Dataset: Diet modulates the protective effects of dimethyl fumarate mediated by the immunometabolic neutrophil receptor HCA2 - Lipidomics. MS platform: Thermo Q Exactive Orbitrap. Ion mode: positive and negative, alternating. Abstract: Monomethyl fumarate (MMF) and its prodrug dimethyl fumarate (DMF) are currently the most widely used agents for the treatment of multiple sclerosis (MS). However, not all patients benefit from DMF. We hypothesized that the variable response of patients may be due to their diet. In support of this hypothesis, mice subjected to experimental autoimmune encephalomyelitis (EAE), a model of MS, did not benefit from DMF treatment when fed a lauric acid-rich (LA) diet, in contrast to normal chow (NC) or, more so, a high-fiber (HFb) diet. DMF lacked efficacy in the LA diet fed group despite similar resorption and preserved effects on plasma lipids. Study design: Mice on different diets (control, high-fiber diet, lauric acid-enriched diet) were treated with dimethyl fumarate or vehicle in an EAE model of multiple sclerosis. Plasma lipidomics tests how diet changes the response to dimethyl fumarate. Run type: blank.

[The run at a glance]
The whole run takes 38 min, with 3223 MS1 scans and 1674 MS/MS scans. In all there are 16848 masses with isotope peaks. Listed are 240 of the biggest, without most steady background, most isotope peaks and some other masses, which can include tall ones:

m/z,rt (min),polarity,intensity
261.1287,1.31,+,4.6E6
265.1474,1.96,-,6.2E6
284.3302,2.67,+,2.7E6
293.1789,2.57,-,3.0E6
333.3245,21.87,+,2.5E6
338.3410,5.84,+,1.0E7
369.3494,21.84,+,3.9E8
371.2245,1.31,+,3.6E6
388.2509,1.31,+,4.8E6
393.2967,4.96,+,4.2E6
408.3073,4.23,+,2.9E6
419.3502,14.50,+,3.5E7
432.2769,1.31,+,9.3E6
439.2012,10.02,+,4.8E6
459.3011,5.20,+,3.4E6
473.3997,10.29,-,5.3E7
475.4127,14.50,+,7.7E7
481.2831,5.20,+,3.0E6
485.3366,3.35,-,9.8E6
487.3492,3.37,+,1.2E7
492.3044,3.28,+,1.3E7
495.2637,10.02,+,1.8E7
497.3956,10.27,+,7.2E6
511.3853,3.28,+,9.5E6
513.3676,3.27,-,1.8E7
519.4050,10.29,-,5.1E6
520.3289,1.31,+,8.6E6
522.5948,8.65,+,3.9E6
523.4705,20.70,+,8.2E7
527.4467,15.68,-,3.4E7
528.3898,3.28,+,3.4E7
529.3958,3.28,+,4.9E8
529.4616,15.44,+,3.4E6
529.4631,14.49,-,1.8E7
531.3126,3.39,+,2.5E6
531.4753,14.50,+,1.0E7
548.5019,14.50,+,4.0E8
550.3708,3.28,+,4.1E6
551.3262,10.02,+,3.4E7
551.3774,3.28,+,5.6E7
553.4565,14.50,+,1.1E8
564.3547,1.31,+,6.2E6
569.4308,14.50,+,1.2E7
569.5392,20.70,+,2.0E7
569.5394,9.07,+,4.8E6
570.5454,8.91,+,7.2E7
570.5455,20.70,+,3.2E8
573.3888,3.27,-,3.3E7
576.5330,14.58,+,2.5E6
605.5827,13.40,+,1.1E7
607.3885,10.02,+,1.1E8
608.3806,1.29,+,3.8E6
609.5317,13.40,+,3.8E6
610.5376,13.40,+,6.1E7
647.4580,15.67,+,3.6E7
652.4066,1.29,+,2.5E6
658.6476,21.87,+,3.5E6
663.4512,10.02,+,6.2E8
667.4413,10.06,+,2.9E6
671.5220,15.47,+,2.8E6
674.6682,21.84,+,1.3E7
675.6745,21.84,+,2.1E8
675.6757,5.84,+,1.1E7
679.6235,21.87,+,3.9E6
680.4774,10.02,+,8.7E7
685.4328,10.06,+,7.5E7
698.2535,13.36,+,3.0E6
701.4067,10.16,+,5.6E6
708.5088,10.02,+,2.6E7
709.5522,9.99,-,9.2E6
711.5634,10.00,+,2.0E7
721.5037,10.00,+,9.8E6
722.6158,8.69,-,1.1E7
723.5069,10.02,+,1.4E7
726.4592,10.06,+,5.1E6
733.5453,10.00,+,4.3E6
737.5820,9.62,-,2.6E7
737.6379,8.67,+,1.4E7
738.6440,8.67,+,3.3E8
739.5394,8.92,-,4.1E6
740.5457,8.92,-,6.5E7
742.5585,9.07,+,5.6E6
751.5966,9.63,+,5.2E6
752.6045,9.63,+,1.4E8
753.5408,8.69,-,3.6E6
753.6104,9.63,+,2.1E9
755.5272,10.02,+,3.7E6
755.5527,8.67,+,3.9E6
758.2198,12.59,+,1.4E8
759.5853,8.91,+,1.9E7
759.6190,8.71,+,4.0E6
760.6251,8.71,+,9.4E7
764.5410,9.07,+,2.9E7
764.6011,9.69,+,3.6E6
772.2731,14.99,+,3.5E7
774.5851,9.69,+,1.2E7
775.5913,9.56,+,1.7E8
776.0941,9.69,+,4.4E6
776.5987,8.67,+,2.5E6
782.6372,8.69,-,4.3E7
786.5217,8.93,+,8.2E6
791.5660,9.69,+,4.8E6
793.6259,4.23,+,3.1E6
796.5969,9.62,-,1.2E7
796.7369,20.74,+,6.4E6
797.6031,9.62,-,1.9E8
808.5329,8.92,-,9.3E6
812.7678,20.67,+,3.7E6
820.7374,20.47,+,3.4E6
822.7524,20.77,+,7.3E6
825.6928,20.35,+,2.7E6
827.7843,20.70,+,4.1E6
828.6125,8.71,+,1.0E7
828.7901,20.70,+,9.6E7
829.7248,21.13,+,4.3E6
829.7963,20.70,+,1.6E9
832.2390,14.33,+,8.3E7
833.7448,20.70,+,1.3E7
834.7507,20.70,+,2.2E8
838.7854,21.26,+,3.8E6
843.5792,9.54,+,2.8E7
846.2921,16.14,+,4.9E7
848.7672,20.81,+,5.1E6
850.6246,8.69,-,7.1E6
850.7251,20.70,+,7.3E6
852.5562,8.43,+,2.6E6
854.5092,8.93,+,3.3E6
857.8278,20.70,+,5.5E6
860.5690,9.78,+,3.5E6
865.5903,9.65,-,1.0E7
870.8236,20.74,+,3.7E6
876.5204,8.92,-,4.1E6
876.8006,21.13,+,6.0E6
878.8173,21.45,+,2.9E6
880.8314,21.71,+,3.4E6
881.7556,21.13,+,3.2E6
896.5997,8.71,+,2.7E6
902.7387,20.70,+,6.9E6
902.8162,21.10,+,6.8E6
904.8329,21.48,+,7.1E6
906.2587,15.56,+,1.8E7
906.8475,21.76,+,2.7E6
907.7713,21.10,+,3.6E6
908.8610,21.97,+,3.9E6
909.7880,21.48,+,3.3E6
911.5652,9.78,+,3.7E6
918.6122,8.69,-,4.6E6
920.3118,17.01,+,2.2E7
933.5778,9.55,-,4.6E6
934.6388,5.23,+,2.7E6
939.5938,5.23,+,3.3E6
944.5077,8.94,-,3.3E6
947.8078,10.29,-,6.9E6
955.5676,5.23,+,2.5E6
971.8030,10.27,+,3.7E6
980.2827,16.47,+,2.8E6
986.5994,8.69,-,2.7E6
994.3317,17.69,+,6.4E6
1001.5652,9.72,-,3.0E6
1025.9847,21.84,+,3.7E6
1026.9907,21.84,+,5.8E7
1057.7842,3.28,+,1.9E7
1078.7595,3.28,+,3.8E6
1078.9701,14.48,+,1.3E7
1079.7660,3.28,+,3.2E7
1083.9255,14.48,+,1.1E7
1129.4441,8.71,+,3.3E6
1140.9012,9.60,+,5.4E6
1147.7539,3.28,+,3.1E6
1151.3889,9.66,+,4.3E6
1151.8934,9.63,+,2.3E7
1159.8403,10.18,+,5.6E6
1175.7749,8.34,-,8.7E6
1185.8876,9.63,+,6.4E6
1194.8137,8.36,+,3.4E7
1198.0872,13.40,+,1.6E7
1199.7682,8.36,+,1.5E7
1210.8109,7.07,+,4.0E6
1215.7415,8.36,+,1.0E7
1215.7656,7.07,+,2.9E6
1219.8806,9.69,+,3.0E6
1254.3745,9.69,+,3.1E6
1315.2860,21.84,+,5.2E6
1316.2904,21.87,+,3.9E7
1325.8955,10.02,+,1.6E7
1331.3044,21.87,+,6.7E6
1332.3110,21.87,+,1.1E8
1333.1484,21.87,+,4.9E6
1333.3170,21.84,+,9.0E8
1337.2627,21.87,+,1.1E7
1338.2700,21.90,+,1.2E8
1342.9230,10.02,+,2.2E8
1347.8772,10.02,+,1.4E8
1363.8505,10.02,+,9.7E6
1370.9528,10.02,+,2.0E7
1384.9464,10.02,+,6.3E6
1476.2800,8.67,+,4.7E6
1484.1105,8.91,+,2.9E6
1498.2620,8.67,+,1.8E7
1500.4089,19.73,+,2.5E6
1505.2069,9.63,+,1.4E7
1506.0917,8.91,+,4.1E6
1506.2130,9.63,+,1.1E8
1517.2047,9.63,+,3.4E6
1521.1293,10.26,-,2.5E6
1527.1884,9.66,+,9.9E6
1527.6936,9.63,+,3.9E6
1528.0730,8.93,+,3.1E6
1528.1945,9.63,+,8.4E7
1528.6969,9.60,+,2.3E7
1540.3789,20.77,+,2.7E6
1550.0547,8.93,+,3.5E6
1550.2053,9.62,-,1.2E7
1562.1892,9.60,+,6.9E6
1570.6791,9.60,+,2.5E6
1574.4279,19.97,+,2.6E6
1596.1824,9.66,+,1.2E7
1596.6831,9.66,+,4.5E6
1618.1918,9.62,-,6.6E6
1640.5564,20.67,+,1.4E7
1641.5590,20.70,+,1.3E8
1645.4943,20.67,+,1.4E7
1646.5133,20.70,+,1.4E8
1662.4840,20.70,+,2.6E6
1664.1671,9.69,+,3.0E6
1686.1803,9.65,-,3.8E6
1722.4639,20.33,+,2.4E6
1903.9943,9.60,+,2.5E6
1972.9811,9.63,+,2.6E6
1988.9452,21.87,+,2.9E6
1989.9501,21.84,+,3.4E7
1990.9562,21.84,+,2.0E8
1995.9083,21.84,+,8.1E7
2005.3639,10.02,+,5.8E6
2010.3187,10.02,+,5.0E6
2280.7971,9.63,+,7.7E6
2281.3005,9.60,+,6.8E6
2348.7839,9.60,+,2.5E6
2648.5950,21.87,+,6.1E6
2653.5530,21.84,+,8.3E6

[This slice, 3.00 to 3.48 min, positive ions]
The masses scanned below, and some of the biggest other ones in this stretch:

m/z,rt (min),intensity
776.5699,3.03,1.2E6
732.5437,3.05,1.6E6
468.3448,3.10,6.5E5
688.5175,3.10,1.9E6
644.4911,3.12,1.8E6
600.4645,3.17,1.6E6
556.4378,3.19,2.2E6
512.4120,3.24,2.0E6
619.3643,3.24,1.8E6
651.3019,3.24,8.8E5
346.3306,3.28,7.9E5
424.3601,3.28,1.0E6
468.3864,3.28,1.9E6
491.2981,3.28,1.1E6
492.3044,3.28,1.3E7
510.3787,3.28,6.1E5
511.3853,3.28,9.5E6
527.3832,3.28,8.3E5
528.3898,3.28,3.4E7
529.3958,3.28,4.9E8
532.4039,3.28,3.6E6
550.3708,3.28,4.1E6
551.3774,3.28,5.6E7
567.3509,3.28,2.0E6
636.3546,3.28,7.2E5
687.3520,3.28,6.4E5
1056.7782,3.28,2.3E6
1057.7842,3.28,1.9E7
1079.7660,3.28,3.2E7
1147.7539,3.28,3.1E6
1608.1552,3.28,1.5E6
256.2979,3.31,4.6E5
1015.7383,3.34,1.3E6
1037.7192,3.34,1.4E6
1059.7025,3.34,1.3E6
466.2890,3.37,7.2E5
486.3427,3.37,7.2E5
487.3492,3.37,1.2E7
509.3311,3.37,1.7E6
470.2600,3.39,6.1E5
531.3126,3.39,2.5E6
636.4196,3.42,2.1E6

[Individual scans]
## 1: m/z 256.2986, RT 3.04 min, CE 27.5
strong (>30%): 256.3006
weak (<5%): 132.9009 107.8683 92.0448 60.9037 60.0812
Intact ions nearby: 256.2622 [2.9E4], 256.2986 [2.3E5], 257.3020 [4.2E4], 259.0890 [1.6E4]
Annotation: Best ion formula, uncertain: C17H38N+.

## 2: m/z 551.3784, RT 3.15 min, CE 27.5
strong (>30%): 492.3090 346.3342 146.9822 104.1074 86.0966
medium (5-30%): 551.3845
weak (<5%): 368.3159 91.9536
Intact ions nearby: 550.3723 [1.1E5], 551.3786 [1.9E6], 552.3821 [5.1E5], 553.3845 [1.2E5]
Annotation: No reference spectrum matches. No formula scored well. Mass differences fit C3H9N to 492.3090.

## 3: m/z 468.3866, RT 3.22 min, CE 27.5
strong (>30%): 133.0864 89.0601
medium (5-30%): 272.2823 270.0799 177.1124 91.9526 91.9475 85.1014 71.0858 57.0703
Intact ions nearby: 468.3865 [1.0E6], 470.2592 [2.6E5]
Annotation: [M+NH4]+ of C24H50O7; a weak lead is Hexaethylene glycol monododecyl ether, CCCCCCCCCCCCOCCOCCOCCOCCOCCOCCO or something close to it. Class: Organooxygen compounds.
Peaks:
57.0703 = C4H9+
71.0858 = C5H11+
85.1014 = C6H13+

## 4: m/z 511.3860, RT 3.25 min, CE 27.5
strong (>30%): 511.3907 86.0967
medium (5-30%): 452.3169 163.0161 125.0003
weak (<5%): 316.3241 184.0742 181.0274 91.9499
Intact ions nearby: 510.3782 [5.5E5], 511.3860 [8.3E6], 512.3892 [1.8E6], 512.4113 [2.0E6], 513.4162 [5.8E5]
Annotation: Best ion formula, uncertain: C25H56N2O6P+. This scan alone may not settle the call.
Peaks:
86.0967 = C5H12N+
125.0003 = C2H6O4P+
163.0161 = C5H8O4P+
181.0274 = C5H10O5P+
184.0742 = C5H15NO4P+
316.3241 = C19H42NO2+
452.3169 = C22H47NO6P+
511.3907 = C25H56N2O6P+ (precursor)

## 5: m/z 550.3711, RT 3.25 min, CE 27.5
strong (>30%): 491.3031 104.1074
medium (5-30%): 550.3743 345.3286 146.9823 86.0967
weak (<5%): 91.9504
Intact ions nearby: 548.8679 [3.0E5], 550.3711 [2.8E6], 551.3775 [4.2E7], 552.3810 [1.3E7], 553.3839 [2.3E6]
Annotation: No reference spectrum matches. No formula scored well.

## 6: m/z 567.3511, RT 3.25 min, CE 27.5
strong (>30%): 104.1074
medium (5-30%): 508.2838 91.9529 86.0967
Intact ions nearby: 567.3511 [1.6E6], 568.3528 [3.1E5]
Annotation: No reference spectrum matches. No formula scored well.

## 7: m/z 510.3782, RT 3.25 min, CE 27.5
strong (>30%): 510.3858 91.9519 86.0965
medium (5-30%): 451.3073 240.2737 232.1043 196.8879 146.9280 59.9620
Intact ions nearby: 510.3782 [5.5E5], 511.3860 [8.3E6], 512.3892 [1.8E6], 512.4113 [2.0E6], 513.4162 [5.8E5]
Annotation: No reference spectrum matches. No formula scored well. Mass differences fit C3H9N to 451.3073.

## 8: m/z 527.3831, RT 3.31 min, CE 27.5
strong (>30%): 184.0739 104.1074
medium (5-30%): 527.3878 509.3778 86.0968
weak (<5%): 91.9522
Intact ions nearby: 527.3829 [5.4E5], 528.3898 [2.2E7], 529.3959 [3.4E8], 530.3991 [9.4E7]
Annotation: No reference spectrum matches. No formula scored well.

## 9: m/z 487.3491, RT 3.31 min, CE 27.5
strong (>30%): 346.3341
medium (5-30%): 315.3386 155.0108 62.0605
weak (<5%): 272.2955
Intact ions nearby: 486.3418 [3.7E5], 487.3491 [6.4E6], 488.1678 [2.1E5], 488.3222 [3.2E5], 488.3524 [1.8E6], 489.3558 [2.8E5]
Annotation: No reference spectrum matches. No formula scored well. Mass differences fit C2H8NO4P to 346.3341.

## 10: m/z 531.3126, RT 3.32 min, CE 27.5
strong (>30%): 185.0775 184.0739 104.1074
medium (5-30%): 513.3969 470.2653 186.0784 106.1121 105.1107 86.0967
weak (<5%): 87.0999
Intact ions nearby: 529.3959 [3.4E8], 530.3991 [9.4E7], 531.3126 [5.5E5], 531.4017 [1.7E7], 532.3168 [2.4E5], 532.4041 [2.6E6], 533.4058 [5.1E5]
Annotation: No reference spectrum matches. No formula scored well. The spectrum may be mixed.

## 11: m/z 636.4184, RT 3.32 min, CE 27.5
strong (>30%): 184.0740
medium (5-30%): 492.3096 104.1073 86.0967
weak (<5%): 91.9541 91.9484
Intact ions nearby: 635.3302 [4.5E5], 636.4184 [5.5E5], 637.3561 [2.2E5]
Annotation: Ion C32H63NO9P+, likely [M+H]+ of C32H62NO9P; structure open. Class: Glycerophospholipids. This scan alone may not settle the call.
Peaks:
86.0967 = C5H12N+
104.1073 = C5H14NO+
184.0740 = C5H15NO4P+
492.3096 = C24H47NO7P+

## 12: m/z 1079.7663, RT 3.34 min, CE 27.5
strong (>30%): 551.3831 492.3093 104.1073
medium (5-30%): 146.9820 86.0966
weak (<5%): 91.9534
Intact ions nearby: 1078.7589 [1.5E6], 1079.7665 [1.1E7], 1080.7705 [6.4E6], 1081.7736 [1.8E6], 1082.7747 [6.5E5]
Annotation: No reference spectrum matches. No formula scored well.

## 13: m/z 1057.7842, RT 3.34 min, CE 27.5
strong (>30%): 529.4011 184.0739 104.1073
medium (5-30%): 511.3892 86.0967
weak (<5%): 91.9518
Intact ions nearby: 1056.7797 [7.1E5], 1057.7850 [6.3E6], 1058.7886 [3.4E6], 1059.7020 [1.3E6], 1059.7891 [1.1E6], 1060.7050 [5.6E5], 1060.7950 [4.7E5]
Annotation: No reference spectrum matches. No formula scored well.

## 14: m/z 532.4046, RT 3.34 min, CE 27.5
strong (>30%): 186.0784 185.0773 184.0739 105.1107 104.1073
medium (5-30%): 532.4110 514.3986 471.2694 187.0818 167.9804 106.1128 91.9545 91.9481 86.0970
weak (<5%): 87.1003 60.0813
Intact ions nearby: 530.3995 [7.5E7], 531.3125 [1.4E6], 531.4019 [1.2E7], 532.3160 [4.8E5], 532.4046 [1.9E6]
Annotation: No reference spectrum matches. No formula scored well. Mass differences fit H2O to 514.3986.

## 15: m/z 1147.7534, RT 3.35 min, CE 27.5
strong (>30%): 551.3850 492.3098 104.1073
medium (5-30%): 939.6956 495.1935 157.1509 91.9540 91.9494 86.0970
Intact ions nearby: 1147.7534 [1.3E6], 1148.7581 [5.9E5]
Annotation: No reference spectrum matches. No formula scored well.

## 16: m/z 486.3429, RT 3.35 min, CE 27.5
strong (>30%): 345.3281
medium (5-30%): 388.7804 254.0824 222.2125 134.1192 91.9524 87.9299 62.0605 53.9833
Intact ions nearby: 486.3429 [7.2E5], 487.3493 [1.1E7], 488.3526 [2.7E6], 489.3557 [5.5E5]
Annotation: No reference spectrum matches. No formula scored well. Mass differences fit C2H8NO4P to 345.3281.

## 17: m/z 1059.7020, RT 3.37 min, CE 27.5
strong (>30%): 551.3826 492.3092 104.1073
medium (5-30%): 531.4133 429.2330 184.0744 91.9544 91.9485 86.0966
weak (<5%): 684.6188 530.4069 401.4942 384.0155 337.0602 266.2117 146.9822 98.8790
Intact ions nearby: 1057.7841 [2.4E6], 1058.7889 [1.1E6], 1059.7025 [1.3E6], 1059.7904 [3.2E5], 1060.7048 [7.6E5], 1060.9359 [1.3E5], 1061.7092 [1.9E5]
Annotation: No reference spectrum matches. No formula scored well.

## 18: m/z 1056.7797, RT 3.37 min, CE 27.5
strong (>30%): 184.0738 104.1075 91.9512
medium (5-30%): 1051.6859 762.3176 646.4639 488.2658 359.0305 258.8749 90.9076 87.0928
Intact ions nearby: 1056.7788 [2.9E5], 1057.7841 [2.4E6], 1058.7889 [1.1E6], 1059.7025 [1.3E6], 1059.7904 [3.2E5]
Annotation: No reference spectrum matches. No formula scored well.

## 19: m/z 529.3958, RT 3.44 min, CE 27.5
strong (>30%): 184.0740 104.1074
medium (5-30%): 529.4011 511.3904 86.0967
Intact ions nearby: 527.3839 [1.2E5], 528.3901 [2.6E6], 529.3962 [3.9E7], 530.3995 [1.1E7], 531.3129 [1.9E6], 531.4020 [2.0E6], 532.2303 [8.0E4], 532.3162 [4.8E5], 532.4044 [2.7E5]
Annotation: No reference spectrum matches. Ranked ion formulas (unconfirmed): C25H58N2O7P+ 0.24.

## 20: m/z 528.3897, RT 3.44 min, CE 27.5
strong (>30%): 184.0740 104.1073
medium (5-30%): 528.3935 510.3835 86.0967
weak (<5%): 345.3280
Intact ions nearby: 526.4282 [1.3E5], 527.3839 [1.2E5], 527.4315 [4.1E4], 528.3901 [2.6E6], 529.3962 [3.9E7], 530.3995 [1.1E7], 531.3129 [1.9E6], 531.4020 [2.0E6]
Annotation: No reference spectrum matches. No formula scored well.

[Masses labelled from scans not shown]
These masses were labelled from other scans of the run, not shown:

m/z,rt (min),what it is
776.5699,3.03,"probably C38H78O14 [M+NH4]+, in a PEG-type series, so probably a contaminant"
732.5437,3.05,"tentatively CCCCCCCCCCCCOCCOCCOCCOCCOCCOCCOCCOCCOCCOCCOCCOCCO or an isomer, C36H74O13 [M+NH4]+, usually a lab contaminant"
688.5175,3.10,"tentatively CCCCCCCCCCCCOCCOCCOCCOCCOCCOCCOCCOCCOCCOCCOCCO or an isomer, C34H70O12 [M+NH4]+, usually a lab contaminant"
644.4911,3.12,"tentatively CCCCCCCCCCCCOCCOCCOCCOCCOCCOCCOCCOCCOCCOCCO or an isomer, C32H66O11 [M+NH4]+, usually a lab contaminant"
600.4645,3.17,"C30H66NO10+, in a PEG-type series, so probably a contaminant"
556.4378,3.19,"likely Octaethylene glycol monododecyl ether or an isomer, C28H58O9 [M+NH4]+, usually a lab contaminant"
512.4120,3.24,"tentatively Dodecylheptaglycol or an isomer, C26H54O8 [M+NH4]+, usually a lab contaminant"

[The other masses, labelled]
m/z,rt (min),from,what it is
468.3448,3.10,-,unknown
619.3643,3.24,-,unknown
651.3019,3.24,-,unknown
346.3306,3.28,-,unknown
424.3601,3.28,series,"probably an ethoxylated polymer, one of a series with steps of C2H4O"
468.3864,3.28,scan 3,"tentatively Hexaethylene glycol monododecyl ether or an isomer, C24H50O7 [M+NH4]+, usually a lab contaminant"
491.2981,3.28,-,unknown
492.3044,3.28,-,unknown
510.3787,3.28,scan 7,unknown
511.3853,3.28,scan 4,tentatively C25H56N2O6P+
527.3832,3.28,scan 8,unknown
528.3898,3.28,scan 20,unknown
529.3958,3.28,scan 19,unknown
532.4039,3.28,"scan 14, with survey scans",probably an isotope peak of 529.3958
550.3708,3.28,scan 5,unknown
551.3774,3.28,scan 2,unknown
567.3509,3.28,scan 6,unknown
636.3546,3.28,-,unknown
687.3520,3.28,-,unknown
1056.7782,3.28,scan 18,unknown
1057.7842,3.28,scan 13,unknown
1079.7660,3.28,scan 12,unknown
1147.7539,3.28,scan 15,unknown
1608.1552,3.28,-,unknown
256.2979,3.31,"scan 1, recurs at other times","tentatively C17H38N+ (perhaps background, or a peak's tail)"
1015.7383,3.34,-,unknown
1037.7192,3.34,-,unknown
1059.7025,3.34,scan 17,unknown
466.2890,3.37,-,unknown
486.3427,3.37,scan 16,unknown
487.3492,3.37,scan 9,unknown
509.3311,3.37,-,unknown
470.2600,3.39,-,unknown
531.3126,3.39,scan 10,unknown
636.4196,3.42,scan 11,probably C32H62NO9P [M+H]+